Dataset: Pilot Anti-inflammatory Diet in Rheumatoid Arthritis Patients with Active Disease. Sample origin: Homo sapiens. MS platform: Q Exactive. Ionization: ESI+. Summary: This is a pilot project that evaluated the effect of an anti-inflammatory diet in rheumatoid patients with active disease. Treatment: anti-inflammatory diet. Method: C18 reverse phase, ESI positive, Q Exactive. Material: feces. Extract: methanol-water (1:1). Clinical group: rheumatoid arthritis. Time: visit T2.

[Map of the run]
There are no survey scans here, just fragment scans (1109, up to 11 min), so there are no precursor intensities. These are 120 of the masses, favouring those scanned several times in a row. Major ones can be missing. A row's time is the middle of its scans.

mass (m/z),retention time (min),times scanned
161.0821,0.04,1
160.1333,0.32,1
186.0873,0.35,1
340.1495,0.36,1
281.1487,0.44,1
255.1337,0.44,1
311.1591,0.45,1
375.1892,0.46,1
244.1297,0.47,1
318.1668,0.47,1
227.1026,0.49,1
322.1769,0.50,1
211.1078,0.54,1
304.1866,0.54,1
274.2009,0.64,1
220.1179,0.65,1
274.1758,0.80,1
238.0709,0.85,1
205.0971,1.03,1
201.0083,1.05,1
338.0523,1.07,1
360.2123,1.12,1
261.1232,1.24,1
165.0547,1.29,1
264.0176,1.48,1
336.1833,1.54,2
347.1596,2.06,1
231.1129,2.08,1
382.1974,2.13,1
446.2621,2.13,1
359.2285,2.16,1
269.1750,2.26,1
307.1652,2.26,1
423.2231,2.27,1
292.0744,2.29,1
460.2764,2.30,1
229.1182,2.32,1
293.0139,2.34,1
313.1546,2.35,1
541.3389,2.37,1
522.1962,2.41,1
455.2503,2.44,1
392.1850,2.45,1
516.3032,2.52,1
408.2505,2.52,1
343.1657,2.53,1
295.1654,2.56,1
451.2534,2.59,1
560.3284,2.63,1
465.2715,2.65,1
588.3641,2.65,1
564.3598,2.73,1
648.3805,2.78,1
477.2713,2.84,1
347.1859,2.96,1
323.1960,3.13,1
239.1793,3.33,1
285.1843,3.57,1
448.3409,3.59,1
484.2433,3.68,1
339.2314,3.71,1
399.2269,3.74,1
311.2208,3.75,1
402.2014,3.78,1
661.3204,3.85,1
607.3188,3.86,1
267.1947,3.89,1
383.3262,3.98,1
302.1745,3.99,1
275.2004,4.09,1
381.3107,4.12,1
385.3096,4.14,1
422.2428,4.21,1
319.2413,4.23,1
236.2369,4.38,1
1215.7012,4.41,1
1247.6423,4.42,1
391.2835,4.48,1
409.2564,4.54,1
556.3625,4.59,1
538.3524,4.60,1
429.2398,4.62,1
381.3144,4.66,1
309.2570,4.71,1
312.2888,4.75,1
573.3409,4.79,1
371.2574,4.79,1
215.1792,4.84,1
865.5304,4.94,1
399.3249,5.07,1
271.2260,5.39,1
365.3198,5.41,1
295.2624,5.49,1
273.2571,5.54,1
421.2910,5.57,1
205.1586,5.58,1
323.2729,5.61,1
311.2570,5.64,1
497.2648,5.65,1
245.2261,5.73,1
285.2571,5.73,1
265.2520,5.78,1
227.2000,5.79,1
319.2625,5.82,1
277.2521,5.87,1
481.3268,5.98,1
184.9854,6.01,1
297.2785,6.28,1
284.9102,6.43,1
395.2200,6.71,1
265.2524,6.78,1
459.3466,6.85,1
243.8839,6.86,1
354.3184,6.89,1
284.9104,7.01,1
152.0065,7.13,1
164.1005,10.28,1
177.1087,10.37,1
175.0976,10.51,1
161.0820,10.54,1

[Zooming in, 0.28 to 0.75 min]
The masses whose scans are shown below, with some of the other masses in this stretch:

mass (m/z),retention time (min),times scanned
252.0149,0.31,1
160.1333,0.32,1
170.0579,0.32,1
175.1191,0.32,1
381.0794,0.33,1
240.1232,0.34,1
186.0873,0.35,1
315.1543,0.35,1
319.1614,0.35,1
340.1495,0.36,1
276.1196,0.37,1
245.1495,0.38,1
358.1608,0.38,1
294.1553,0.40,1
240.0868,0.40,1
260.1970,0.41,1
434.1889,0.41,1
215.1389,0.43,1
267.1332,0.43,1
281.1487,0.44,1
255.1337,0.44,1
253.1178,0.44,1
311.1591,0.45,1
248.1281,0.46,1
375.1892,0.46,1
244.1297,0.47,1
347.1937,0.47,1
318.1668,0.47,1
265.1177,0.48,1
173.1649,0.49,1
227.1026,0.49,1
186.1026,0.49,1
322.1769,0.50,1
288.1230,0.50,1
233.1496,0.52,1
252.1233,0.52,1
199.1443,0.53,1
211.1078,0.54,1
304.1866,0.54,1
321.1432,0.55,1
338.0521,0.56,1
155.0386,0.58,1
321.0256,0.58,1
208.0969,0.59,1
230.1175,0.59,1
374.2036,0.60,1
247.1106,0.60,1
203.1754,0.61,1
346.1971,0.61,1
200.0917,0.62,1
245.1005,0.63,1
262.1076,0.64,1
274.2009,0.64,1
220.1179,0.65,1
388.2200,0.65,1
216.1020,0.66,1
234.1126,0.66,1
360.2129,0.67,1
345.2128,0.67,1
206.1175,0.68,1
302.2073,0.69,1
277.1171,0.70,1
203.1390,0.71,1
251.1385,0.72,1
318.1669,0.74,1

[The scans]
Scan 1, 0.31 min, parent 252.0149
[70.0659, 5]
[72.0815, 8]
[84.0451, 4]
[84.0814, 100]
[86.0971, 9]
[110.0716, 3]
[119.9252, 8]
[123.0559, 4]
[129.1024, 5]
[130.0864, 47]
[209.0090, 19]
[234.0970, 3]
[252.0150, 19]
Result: Mass differences fit HNCO to 209.0090. Formula: undetermined. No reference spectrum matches.

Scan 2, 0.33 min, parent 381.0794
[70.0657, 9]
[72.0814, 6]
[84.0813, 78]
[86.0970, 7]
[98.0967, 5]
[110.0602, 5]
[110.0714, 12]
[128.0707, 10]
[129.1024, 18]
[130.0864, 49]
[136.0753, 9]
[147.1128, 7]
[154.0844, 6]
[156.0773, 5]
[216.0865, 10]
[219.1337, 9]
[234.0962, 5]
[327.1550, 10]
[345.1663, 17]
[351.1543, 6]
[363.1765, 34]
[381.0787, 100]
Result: Low-mass fragments fit 147.1128 C6H15N2O2+, 98.0967 C6H12N+, 86.0970 C5H12N+, 84.0813 C5H10N+, 72.0814 C4H10N+, 70.0657 C4H8N+. Often a marker: 84.0813 (lysine or pipecolate immonium); isomers are possible. Formula: undetermined. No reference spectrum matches.

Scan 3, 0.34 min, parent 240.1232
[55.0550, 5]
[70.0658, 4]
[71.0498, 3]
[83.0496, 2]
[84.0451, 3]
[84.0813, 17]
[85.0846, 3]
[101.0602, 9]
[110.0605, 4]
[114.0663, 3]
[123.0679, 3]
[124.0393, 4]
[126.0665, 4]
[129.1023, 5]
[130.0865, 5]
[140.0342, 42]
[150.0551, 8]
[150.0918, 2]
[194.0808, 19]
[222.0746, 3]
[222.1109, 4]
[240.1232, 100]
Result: C12H18NO4+ fits the precursor's mass; [M+H]+ of C12H17NO4. Structure not assigned.
Assigned peaks:
  55.0550 C4H7+
  70.0658 C4H8N+
  71.0498 C4H7O+
  83.0496 C5H7O+
  84.0451 C4H6NO+
  84.0813 C5H10N+
  101.0602 C5H9O2+
  110.0605 C6H8NO+
  124.0393 C6H6NO2+
  130.0865 C6H12NO2+
  140.0342 C6H6NO3+
  150.0551 C8H8NO2+ (loss of C4H10O2)
  150.0918 C9H12NO+ (loss of C3H6O3)
  194.0808 C10H12NO3+ (loss of C2H6O)
  240.1232 C12H18NO4+ precursor

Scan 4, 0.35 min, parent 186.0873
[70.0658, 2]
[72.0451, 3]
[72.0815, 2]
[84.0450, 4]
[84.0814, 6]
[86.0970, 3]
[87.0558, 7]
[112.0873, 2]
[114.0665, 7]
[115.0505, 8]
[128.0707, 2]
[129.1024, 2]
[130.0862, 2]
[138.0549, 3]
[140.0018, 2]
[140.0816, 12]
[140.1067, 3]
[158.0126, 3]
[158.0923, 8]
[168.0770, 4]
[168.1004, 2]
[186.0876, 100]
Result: Best ion formula, uncertain: C7H12N3O3+. Confidence 0.59.
Assigned peaks:
  70.0658 C4H8N+
  72.0451 C3H6NO+
  72.0815 C4H10N+
  84.0450 C4H6NO+
  84.0814 C5H10N+
  86.0970 C5H12N+ (loss of C2N2O3)
  87.0558 C3H7N2O+ (loss of C4H5NO2)
  112.0873 C5H10N3+ (loss of C2H2O3)
  114.0665 C4H8N3O+ (loss of C3H4O2)
  115.0505 C4H7N2O2+ (loss of C3H5NO)
  128.0707 C6H10NO2+ (loss of CH2N2O)
  130.0862 C6H12NO2+ (loss of CN2O)
  140.0816 C6H10N3O+ (loss of CH2O2)
  158.0923 C6H12N3O2+ (loss of CO)
  168.0770 C7H10N3O2+ (loss of H2O)
  186.0876 C7H12N3O3+ precursor

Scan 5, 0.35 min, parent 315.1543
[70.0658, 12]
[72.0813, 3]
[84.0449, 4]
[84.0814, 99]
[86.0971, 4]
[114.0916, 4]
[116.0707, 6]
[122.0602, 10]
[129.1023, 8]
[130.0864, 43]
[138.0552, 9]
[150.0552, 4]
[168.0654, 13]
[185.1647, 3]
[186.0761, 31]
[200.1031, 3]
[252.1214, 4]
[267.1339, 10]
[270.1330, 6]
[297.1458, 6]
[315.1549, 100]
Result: Ion formula C14H23N2O6+; adduct and structure open. Confidence 0.98.
Assigned peaks:
  70.0658 C4H8N+
  84.0449 C4H6NO+
  84.0814 C5H10N+
  116.0707 C5H10NO2+
  122.0602 C7H8NO+
  129.1023 C6H13N2O+
  130.0864 C6H12NO2+
  138.0552 C7H8NO2+
  150.0552 C8H8NO2+
  168.0654 C8H10NO3+
  186.0761 C8H12NO4+
  267.1339 C13H19N2O4+ (loss of CH4O2)
  270.1330 C13H20NO5+ (loss of CH3NO)
  297.1458 C14H21N2O5+ (loss of H2O)
  315.1549 C14H23N2O6+ precursor

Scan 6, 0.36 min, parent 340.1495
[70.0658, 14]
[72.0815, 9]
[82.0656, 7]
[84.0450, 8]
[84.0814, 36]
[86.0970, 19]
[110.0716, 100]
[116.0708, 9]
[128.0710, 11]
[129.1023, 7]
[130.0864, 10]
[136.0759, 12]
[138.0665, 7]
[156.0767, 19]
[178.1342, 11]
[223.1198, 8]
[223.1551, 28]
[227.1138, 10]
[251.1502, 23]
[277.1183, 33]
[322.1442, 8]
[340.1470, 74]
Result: Low-mass fragments fit 156.0767 C6H10N3O2+, 128.0710 C6H10NO2+, 116.0708 C5H10NO2+, 86.0970 C5H12N+, 84.0814 C5H10N+, 84.0450 C4H6NO+, 82.0656 C5H8N+, 72.0815 C4H10N+, 70.0658 C4H8N+. Often a marker: 86.0970 (leucine or isoleucine immonium), 84.0814 (lysine or pipecolate immonium); isomers are possible. Formula: undetermined. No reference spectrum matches.

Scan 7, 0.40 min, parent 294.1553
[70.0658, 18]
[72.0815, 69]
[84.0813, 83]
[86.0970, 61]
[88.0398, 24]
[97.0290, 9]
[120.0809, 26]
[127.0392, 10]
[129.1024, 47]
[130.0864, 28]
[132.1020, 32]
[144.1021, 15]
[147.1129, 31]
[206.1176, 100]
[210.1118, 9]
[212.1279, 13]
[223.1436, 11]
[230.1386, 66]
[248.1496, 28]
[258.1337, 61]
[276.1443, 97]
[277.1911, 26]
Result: Mass differences fit H2O to 276.1443, 2 H2O to 258.1337, CH2O2 to 248.1496, C6H10O5 to 132.1020. Tentative formulas, best first: C12H24NO7+, score 0.53; C13H20N5O3+, score 0.45. If right, neutral C12H23NO7, [M+H]+. Assuming C12H24NO7+: assigned ions: 276.1443 C12H22NO6+, 258.1337 C12H20NO5+, 248.1496 C11H22NO5+, 230.1386 C11H20NO4+, 212.1279 C11H18NO3+, 210.1118 C11H16NO3+, 144.1021 C7H14NO2+, 132.1020 C6H14NO2+, 130.0864 C6H12NO2+, 127.0392 C6H7O3+, 120.0809 C8H10N+, 97.0290 C5H5O2+, 88.0398 C3H6NO2+, 86.0970 C5H12N+, 84.0813 C5H10N+, 72.0815 C4H10N+, 70.0658 C4H8N+. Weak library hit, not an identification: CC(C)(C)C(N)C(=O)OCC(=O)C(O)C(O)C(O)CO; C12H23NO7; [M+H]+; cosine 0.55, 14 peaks.

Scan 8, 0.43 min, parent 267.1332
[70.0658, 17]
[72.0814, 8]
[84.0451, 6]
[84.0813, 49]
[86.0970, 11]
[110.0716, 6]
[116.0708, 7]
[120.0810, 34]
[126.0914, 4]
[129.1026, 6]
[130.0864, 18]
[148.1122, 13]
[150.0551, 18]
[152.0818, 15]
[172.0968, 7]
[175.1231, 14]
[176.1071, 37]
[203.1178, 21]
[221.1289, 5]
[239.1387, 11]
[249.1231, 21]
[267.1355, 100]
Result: Best ion formula, uncertain: C13H19N2O4+. The call may need more than this one scan. Confidence 0.58.
Candidates for C13H18N2O4 [M+H]+, with the chance of each:
  COC(=O)C(Cc1ccc(O)cc1)NC(=O)C(C)N 0.22
  something else 0.78
Assigned peaks:
  70.0658 C4H8N+
  72.0814 C4H10N+
  84.0451 C4H6NO+
  84.0813 C5H10N+
  86.0970 C5H12N+
  116.0708 C5H10NO2+
  120.0810 C8H10N+
  126.0914 C7H12NO+
  129.1026 C6H13N2O+
  130.0864 C6H12NO2+
  148.1122 C10H14N+
  150.0551 C8H8NO2+
  172.0968 C8H14NO3+ (loss of C5H5NO)
  175.1231 C11H15N2+ (loss of C2H4O4)
  176.1071 C11H14NO+ (loss of C2H5NO3)
  203.1178 C12H15N2O+ (loss of CH2O2 + H2O)
  221.1289 C12H17N2O2+ (loss of CH2O2)
  239.1387 C12H19N2O3+ (loss of CO)
  249.1231 C13H17N2O3+ (loss of H2O)
  267.1355 C13H19N2O4+ precursor

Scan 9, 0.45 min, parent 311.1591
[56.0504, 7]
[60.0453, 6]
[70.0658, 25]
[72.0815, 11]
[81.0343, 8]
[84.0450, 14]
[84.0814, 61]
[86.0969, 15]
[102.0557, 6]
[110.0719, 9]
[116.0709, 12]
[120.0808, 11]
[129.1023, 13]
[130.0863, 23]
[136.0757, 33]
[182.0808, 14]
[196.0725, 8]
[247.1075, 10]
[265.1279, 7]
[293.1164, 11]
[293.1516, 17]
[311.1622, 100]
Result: C15H23N2O5+ fits the precursor's mass; [M+H]+ of C15H22N2O5. Structure not assigned.
Assigned peaks:
  56.0504 C3H6N+
  60.0453 C2H6NO+
  70.0658 C4H8N+
  72.0815 C4H10N+
  81.0343 C5H5O+
  84.0450 C4H6NO+
  84.0814 C5H10N+
  86.0969 C5H12N+
  102.0557 C4H8NO2+
  116.0709 C5H10NO2+
  120.0808 C8H10N+
  129.1023 C6H13N2O+
  130.0863 C6H12NO2+
  136.0757 C8H10NO+
  182.0808 C9H12NO3+
  196.0725 C10H12O4+•
  247.1075 C13H15N2O3+
  293.1516 C15H21N2O4+ (loss of H2O)
  311.1622 C15H23N2O5+ precursor

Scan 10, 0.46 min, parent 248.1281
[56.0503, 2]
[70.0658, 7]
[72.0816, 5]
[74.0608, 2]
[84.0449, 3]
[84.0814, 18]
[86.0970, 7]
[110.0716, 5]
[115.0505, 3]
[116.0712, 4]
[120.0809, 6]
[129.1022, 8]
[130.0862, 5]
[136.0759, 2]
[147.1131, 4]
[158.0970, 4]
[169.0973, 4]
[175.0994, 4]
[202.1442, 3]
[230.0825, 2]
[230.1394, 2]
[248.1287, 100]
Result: C14H18NO3+; most likely C14H17NO3 as [M+H]+. No structure assigned. Confidence 0.79.
Assigned peaks:
  56.0503 C3H6N+
  70.0658 C4H8N+
  72.0816 C4H10N+
  74.0608 C3H8NO+
  84.0449 C4H6NO+
  84.0814 C5H10N+
  86.0970 C5H12N+
  116.0712 C5H10NO2+
  120.0809 C8H10N+
  130.0862 C6H12NO2+
  136.0759 C8H10NO+
  158.0970 C11H12N+ (loss of C3H6O3)
  175.0994 C11H13NO+•
  248.1287 C14H18NO3+ precursor

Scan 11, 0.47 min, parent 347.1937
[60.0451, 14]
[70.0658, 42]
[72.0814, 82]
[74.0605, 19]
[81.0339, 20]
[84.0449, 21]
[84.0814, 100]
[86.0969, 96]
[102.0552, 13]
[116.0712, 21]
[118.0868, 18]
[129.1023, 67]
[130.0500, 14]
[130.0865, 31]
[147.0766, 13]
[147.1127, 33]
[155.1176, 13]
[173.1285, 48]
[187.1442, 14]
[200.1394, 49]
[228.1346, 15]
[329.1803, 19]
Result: C14H27N4O6+; most likely C14H26N4O6 as [M+H]+. No structure assigned. Confidence 0.94.
Assigned peaks:
  60.0451 C2H6NO+
  70.0658 C4H8N+
  72.0814 C4H10N+
  74.0605 C3H8NO+
  81.0339 C5H5O+
  84.0449 C4H6NO+
  84.0814 C5H10N+
  86.0969 C5H12N+
  102.0552 C4H8NO2+
  116.0712 C5H10NO2+
  118.0868 C5H12NO2+
  129.1023 C6H13N2O+
  130.0500 C5H8NO3+
  130.0865 C6H12NO2+
  147.0766 C5H11N2O3+
  147.1127 C6H15N2O2+
  155.1176 C8H15N2O+
  173.1285 C8H17N2O2+
  187.1442 C9H19N2O2+
  200.1394 C9H18N3O2+
  228.1346 C10H18N3O3+
  329.1803 C14H25N4O5+ (loss of H2O)

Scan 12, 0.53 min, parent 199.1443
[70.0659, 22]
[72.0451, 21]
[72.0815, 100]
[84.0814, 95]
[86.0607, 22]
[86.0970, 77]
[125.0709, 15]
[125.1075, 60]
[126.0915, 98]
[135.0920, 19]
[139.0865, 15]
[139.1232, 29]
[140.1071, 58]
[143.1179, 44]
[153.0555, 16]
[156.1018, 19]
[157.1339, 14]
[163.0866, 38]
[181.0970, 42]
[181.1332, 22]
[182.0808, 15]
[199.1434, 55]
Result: C10H19N2O2+; most likely C10H18N2O2 as [M+H]+. No structure assigned. Confidence 0.82.
Candidates for C10H18N2O2 [M+H]+, with the chance of each:
  N-(4-acetamidobutyl)-2-methylprop-2-enamide, C=C(C)C(=O)NCCCCNC(C)=O 0.10
  N-[4-(prop-2-enoylamino)butyl]propanamide, C=CC(=O)NCCCCNC(=O)CC 0.07
  something else 0.83
Assigned peaks:
  70.0659 C4H8N+
  72.0451 C3H6NO+
  72.0815 C4H10N+
  84.0814 C5H10N+
  86.0607 C4H8NO+
  86.0970 C5H12N+
  125.0709 C6H9N2O+ (loss of C4H10O)
  125.1075 C7H13N2+ (loss of C3H6O2)
  126.0915 C7H12NO+ (loss of C3H7NO)
  135.0920 C8H11N2+
  139.0865 C7H11N2O+ (loss of C3H8O)
  139.1232 C8H15N2+ (loss of C2H4O2)
  140.1071 C8H14NO+ (loss of C2H5NO)
  143.1179 C7H15N2O+ (loss of C3H4O)
  156.1018 C8H14NO2+ (loss of C2H5N)
  157.1339 C8H17N2O+ (loss of C2H2O)
  181.1332 C10H17N2O+ (loss of H2O)
  199.1434 C10H19N2O2+ precursor

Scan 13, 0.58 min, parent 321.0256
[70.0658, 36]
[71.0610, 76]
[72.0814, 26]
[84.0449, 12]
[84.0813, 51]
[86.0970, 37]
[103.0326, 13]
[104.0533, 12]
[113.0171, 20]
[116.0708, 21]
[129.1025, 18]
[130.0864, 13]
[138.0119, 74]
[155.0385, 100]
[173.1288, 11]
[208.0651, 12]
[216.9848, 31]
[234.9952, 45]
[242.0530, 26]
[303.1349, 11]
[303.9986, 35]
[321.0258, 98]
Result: Best ion formula, uncertain: C8H13N6O2S3+. Confidence 0.69.
Assigned peaks:
  70.0658 C4H8N+
  71.0610 C3H7N2+
  72.0814 C4H10N+
  84.0449 C4H6NO+
  84.0813 C5H10N+
  86.0970 C5H12N+
  103.0326 C3H7N2S+
  104.0533 C4H10NS+
  113.0171 C4H5N2S+
  116.0708 C5H10NO2+
  129.1025 C6H13N2O+
  138.0119 C5H4N3S+
  155.0385 C5H7N4S+
  208.0651 C8H10N5S+
  216.9848 C5H5N4O2S2+
  242.0530 C8H12N5S2+ (loss of HNO2S)
  303.9986 C8H10N5O2S3+ (loss of NH3)
  321.0258 C8H13N6O2S3+ precursor

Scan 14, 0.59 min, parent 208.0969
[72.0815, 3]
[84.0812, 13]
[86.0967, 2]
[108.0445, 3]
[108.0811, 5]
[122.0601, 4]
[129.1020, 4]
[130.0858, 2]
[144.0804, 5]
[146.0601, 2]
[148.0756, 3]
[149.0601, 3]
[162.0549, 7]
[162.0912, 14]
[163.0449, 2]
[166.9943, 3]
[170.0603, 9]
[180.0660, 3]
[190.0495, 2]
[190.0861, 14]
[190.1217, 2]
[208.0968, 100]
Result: C11H14NO3+; most likely C11H13NO3 as [M+H]+. No structure assigned. Confidence 0.82.
Candidates for C11H13NO3 [M+H]+, with the chance of each:
  N-(2-hydroxyphenyl)-4-oxopentanamide, CC(=O)CCC(=O)Nc1ccccc1O 0.06
  N-(4-hydroxyphenyl)-4-oxopentanamide, CC(=O)CCC(=O)Nc1ccc(O)cc1 0.04
  something else 0.90
Assigned peaks:
  72.0815 C4H10N+
  84.0812 C5H10N+
  108.0445 C6H6NO+
  108.0811 C7H10N+
  122.0601 C7H8NO+ (loss of C4H6O2)
  144.0804 C10H10N+ (loss of CH2O2 + H2O)
  146.0601 C9H8NO+ (loss of C2H6O2)
  148.0756 C9H10NO+ (loss of C2H4O2)
  149.0601 C9H9O2+ (loss of C2H5NO)
  162.0549 C9H8NO2+ (loss of C2H6O)
  162.0912 C10H12NO+ (loss of CH2O2)
  180.0660 C9H10NO3+ (loss of C2H4)
  190.0861 C11H12NO2+ (loss of H2O)
  208.0968 C11H14NO3+ precursor

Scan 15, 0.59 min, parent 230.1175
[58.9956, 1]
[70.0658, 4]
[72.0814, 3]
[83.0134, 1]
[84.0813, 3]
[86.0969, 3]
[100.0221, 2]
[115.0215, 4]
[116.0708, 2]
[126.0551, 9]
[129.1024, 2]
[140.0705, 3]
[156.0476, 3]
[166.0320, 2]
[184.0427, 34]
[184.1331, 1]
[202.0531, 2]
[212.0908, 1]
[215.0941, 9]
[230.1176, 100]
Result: Best ion formula, uncertain: C14H16NO2+. The call may need more than this one scan.

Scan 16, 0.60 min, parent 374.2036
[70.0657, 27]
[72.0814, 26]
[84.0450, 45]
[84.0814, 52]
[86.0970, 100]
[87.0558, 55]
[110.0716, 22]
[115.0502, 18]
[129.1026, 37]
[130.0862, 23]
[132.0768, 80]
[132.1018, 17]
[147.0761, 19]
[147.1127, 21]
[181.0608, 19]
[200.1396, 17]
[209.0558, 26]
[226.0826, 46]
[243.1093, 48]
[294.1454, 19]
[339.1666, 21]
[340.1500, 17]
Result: C15H28N5O6+; most likely C15H27N5O6 as [M+H]+. No structure assigned. Confidence 0.97. Likely class: Polypeptides.
Candidates for C15H27N5O6 [M+H]+, with the chance of each:
  Asn-Gln-Ile, CCC(C)C(NC(=O)C(CCC(N)=O)NC(=O)C(N)CC(N)=O)C(=O)O 0.09
  Asn-Gln-Leu, CC(C)CC(NC(=O)C(CCC(N)=O)NC(=O)C(N)CC(N)=O)C(=O)O 0.07
  something else 0.84
Assigned peaks:
  70.0657 C4H8N+
  72.0814 C4H10N+
  84.0450 C4H6NO+
  84.0814 C5H10N+
  86.0970 C5H12N+
  87.0558 C3H7N2O+
  110.0716 C5H8N3+
  115.0502 C4H7N2O2+
  129.1026 C6H13N2O+
  130.0862 C6H12NO2+
  132.0768 C4H10N3O2+
  132.1018 C6H14NO2+
  147.0761 C5H11N2O3+
  147.1127 C6H15N2O2+
  181.0608 C8H9N2O3+
  200.1396 C9H18N3O2+
  226.0826 C9H12N3O4+
  243.1093 C9H15N4O4+
  294.1454 C14H20N3O4+
  339.1666 C15H23N4O5+ (loss of H2O + NH3)

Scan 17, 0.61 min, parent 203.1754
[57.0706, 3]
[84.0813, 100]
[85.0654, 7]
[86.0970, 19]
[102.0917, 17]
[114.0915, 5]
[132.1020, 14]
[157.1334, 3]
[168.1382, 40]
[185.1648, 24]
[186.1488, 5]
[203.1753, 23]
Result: Ion formula C10H23N2O2+; adduct and structure open. Confidence 0.99.
Assigned peaks:
  84.0813 C5H10N+
  85.0654 C5H9O+
  86.0970 C5H12N+
  102.0917 C5H12NO+
  114.0915 C6H12NO+ (loss of C4H11NO)
  132.1020 C6H14NO2+ (loss of C4H9N)
  168.1382 C10H18NO+ (loss of H2O + NH3)
  185.1648 C10H21N2O+ (loss of H2O)
  186.1488 C10H20NO2+ (loss of NH3)
  203.1753 C10H23N2O2+ precursor

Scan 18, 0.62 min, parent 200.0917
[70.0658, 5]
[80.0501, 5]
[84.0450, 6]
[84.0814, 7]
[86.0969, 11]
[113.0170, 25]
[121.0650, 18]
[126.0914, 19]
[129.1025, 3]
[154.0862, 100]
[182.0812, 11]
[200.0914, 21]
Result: Ion formula C9H14NO4+; adduct and structure open. Confidence 1.00.
Assigned peaks:
  70.0658 C4H8N+
  80.0501 C5H6N+
  84.0450 C4H6NO+
  84.0814 C5H10N+
  86.0969 C5H12N+
  121.0650 C8H9O+ (loss of CH5NO3)
  126.0914 C7H12NO+ (loss of C2H2O3)
  154.0862 C8H12NO2+ (loss of CH2O2)
  182.0812 C9H12NO3+ (loss of H2O)
  200.0914 C9H14NO4+ precursor

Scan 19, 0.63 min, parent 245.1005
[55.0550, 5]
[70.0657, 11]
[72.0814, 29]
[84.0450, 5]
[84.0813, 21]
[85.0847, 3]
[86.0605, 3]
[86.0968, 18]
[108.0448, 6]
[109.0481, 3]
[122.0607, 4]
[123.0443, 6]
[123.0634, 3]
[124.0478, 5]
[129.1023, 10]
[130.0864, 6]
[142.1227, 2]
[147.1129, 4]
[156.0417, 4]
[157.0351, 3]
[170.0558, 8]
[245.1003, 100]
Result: Best ion formula, uncertain: C10H14N4NaO2+. Confidence 0.54.
Assigned peaks:
  55.0550 C4H7+
  70.0657 C4H8N+
  72.0814 C4H10N+
  84.0450 C4H6NO+
  84.0813 C5H10N+
  86.0605 C4H8NO+
  86.0968 C5H12N+
  108.0448 C6H6NO+
  122.0607 C7H8NO+
  123.0443 C7H7O2+
  124.0478 C3H7N3NaO+
  129.1023 C6H13N2O+
  130.0864 C6H12NO2+
  156.0417 C8H7NNaO+ (loss of C2H7N3O)
  170.0558 C7H7N4Na+•
  245.1003 C10H14N4NaO2+ precursor

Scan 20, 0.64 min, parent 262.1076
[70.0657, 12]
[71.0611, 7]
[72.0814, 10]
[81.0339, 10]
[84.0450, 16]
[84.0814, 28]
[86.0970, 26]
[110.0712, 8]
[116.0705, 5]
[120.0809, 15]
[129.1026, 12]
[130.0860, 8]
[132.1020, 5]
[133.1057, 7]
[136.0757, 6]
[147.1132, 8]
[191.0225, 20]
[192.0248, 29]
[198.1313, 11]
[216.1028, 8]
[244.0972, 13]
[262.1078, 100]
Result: Best ion formula, uncertain: C14H16NO4+. Another ion of the same compound would help confirm this. Confidence 0.51.
Assigned peaks:
  70.0657 C4H8N+
  72.0814 C4H10N+
  81.0339 C5H5O+
  84.0450 C4H6NO+
  84.0814 C5H10N+
  116.0705 C5H10NO2+
  120.0809 C8H10N+
  130.0860 C6H12NO2+
  136.0757 C8H10NO+
  191.0225 C9H5NO4+•
  216.1028 C13H14NO2+ (loss of CH2O2)
  244.0972 C14H14NO3+ (loss of H2O)
  262.1078 C14H16NO4+ precursor

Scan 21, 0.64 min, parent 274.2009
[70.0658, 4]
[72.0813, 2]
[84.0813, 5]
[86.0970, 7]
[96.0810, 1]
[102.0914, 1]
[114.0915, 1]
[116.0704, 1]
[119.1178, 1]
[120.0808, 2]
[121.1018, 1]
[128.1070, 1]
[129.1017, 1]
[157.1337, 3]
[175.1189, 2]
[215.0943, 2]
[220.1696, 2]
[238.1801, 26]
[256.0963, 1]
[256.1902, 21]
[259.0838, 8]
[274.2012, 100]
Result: C14H28NO4+; most likely C14H27NO4 as [M+H]+. No structure assigned. Confidence 0.83.
Assigned peaks:
  70.0658 C4H8N+
  72.0813 C4H10N+
  84.0813 C5H10N+
  86.0970 C5H12N+
  96.0810 C6H10N+
  102.0914 C5H12NO+
  120.0808 C8H10N+
  128.1070 C7H14NO+
  220.1696 C14H22NO+ (loss of 3 H2O)
  238.1801 C14H24NO2+ (loss of 2 H2O)
  256.1902 C14H26NO3+ (loss of H2O)
  274.2012 C14H28NO4+ precursor

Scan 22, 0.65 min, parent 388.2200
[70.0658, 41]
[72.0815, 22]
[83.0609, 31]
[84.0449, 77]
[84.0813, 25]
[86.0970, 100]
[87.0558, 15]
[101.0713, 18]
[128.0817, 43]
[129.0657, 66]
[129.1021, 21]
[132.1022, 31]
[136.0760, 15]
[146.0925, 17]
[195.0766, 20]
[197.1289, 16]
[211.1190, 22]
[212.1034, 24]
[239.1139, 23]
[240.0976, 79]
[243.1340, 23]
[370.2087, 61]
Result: C16H30N5O6+; most likely C16H29N5O6 as [M+H]+. No structure assigned. Confidence 0.99.
Candidates for C16H29N5O6 [M+H]+, with the chance of each:
  Gln-Gln-Leu, CC(C)CC(NC(=O)C(CCC(N)=O)NC(=O)C(N)CCC(N)=O)C(=O)O 0.43
  Gln-Gln-Ile, CCC(C)C(NC(=O)C(CCC(N)=O)NC(=O)C(N)CCC(N)=O)C(=O)O 0.10
  something else 0.47
Assigned peaks:
  70.0658 C4H8N+
  72.0815 C4H10N+
  83.0609 C4H7N2+
  84.0449 C4H6NO+
  84.0813 C5H10N+
  86.0970 C5H12N+
  87.0558 C3H7N2O+
  101.0713 C4H9N2O+
  128.0817 C5H10N3O+
  129.0657 C5H9N2O2+
  129.1021 C6H13N2O+
  132.1022 C6H14NO2+
  136.0760 C8H10NO+
  146.0925 C5H12N3O2+
  195.0766 C9H11N2O3+
  197.1289 C10H17N2O2+
  212.1034 C9H14N3O3+
  239.1139 C10H15N4O3+
  240.0976 C10H14N3O4+
  243.1340 C11H19N2O4+
  370.2087 C16H28N5O5+ (loss of H2O)

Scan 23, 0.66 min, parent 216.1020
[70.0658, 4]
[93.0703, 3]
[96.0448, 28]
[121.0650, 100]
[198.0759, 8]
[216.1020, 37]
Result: Ion formula C13H14NO2+; adduct and structure open. Confidence 1.00. Likely class: Pyridines and derivatives.
Assigned peaks:
  96.0448 C5H6NO+
  121.0650 C8H9O+ (loss of C5H5NO)
  216.1020 C13H14NO2+ precursor

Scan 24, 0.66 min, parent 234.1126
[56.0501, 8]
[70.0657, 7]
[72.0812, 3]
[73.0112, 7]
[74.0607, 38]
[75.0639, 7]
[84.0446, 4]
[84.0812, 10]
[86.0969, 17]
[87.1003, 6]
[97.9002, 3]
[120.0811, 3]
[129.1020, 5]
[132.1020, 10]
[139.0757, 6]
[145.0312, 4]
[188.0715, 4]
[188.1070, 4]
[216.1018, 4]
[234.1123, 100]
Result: Ion formula C13H16NO3+; adduct and structure open. Confidence 0.91.
Assigned peaks:
  56.0501 C3H6N+
  70.0657 C4H8N+
  72.0812 C4H10N+
  74.0607 C3H8NO+
  84.0446 C4H6NO+
  84.0812 C5H10N+
  86.0969 C5H12N+
  120.0811 C8H10N+
  139.0757 C8H11O2+ (loss of C5H5NO)
  188.0715 C11H10NO2+ (loss of C2H6O)
  188.1070 C12H14NO+ (loss of CH2O2)
  216.1018 C13H14NO2+ (loss of H2O)
  234.1123 C13H16NO3+ precursor

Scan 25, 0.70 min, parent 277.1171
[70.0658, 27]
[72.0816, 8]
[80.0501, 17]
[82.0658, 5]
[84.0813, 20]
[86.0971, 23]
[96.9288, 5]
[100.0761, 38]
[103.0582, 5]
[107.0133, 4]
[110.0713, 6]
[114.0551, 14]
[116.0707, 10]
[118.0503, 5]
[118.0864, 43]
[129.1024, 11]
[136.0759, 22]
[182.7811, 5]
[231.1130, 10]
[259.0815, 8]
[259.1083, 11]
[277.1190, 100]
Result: Best ion formula, uncertain: C14H17N2O4+. Confidence 0.56.
Assigned peaks:
  70.0658 C4H8N+
  72.0816 C4H10N+
  80.0501 C5H6N+
  82.0658 C5H8N+
  84.0813 C5H10N+
  86.0971 C5H12N+
  100.0761 C5H10NO+
  114.0551 C5H8NO2+
  116.0707 C5H10NO2+
  118.0503 C4H8NO3+
  118.0864 C5H12NO2+
  129.1024 C6H13N2O+
  136.0759 C8H10NO+
  231.1130 C13H15N2O2+ (loss of CH2O2)
  259.1083 C14H15N2O3+ (loss of H2O)
  277.1190 C14H17N2O4+ precursor

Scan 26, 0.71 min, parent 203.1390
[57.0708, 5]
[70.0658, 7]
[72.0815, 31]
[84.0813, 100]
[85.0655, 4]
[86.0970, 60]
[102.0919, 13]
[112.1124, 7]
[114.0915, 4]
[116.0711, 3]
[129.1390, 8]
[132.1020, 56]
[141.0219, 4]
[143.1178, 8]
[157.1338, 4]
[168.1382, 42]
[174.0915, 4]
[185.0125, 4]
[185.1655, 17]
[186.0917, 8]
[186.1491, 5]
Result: C9H19N2O3+; most likely C9H18N2O3 as [M+H]+. No structure assigned. Confidence 0.96.
Assigned peaks:
  57.0708 C4H9+
  70.0658 C4H8N+
  72.0815 C4H10N+
  84.0813 C5H10N+
  86.0970 C5H12N+
  102.0919 C5H12NO+
  112.1124 C7H14N+ (loss of C2H5NO3)
  114.0915 C6H12NO+ (loss of C3H7NO2)
  129.1390 C7H17N2+ (loss of C2H2O3)
  132.1020 C6H14NO2+ (loss of C3H5NO)
  143.1178 C7H15N2O+ (loss of C2H4O2)

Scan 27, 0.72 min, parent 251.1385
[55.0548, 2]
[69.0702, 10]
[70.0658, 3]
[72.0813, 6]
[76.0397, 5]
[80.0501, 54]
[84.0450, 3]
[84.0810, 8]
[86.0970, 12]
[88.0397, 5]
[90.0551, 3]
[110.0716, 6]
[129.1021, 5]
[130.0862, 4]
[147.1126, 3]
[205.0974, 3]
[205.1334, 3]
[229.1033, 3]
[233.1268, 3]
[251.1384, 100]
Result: Ion formula C13H19N2O3+; adduct and structure open. Confidence 0.99.
Candidates for C13H19N2O3 [M]+, with the chance of each:
  O=C(O)CNC(=O)CCCCC[n+]1ccccc1 (in silico) 0.17
  something else 0.83
Assigned peaks:
  55.0548 C4H7+
  69.0702 C5H9+
  70.0658 C4H8N+
  72.0813 C4H10N+
  76.0397 C2H6NO2+
  80.0501 C5H6N+
  84.0450 C4H6NO+
  84.0810 C5H10N+
  86.0970 C5H12N+
  88.0397 C3H6NO2+
  90.0551 C3H8NO2+
  129.1021 C6H13N2O+
  130.0862 C6H12NO2+
  147.1126 C6H15N2O2+
  205.0974 C11H13N2O2+ (loss of C2H6O)
  205.1334 C12H17N2O+ (loss of CH2O2)
  251.1384 C13H19N2O3+ precursor

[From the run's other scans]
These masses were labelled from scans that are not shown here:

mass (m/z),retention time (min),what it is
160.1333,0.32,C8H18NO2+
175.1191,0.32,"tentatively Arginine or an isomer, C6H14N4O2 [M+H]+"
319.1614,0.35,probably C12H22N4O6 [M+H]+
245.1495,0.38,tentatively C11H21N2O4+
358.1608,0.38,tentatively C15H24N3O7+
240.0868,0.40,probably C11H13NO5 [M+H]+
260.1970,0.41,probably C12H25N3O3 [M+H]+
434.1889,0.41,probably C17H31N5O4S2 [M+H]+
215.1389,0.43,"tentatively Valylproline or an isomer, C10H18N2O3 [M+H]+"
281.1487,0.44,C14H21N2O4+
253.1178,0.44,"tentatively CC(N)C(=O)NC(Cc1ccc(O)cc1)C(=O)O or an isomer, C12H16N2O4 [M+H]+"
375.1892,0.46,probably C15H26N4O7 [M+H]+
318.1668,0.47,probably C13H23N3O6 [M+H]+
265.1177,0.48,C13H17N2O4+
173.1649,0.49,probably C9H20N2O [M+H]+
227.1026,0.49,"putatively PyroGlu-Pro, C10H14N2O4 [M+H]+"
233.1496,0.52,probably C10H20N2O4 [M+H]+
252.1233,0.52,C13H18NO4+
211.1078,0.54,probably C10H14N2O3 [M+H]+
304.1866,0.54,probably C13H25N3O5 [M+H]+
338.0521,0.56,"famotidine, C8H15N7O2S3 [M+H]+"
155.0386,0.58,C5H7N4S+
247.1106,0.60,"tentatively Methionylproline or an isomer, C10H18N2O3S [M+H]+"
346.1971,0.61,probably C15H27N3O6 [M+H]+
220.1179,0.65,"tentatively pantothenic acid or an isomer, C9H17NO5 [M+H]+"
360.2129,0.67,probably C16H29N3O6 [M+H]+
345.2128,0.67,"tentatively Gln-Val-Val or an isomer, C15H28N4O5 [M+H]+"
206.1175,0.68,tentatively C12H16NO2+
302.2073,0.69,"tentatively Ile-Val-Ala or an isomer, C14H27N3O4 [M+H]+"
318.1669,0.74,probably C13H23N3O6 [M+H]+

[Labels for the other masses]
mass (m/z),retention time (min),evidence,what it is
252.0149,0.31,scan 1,unassigned
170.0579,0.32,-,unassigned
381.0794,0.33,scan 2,unassigned
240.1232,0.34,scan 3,probably C12H17NO4 [M+H]+
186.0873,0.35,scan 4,tentatively C7H12N3O3+
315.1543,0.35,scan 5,C14H23N2O6+
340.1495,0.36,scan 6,unassigned
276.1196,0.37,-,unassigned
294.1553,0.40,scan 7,unassigned
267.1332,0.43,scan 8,tentatively C13H19N2O4+
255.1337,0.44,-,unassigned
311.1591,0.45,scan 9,probably C15H22N2O5 [M+H]+
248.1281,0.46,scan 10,probably C14H17NO3 [M+H]+
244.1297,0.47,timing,probably [M+NH4]+ of the molecule that gives 227.1026 (putatively PyroGlu-Pro)
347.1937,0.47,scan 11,probably C14H26N4O6 [M+H]+
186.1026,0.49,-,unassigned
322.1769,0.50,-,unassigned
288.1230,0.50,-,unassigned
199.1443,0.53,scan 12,probably C10H18N2O2 [M+H]+
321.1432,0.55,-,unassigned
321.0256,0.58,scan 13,tentatively C8H13N6O2S3+
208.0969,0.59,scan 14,probably C11H13NO3 [M+H]+
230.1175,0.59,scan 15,tentatively C14H16NO2+
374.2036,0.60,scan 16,probably C15H27N5O6 [M+H]+
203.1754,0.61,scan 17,C10H23N2O2+
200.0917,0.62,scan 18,C9H14NO4+
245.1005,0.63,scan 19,tentatively C10H14N4NaO2+
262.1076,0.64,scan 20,tentatively C14H16NO4+
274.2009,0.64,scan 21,probably C14H27NO4 [M+H]+
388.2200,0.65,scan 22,probably C16H29N5O6 [M+H]+
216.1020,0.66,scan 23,C13H14NO2+
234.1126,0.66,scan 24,C13H16NO3+
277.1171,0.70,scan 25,tentatively C14H17N2O4+
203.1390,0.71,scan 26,probably C9H18N2O3 [M+H]+
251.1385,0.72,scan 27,C13H19N2O3+

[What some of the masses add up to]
- At 0.49 min, 2 masses probably come from one molecule, putatively PyroGlu-Pro (C10H14N2O4): 227.1026 [M+H]+ and 244.1297 [M+NH4]+.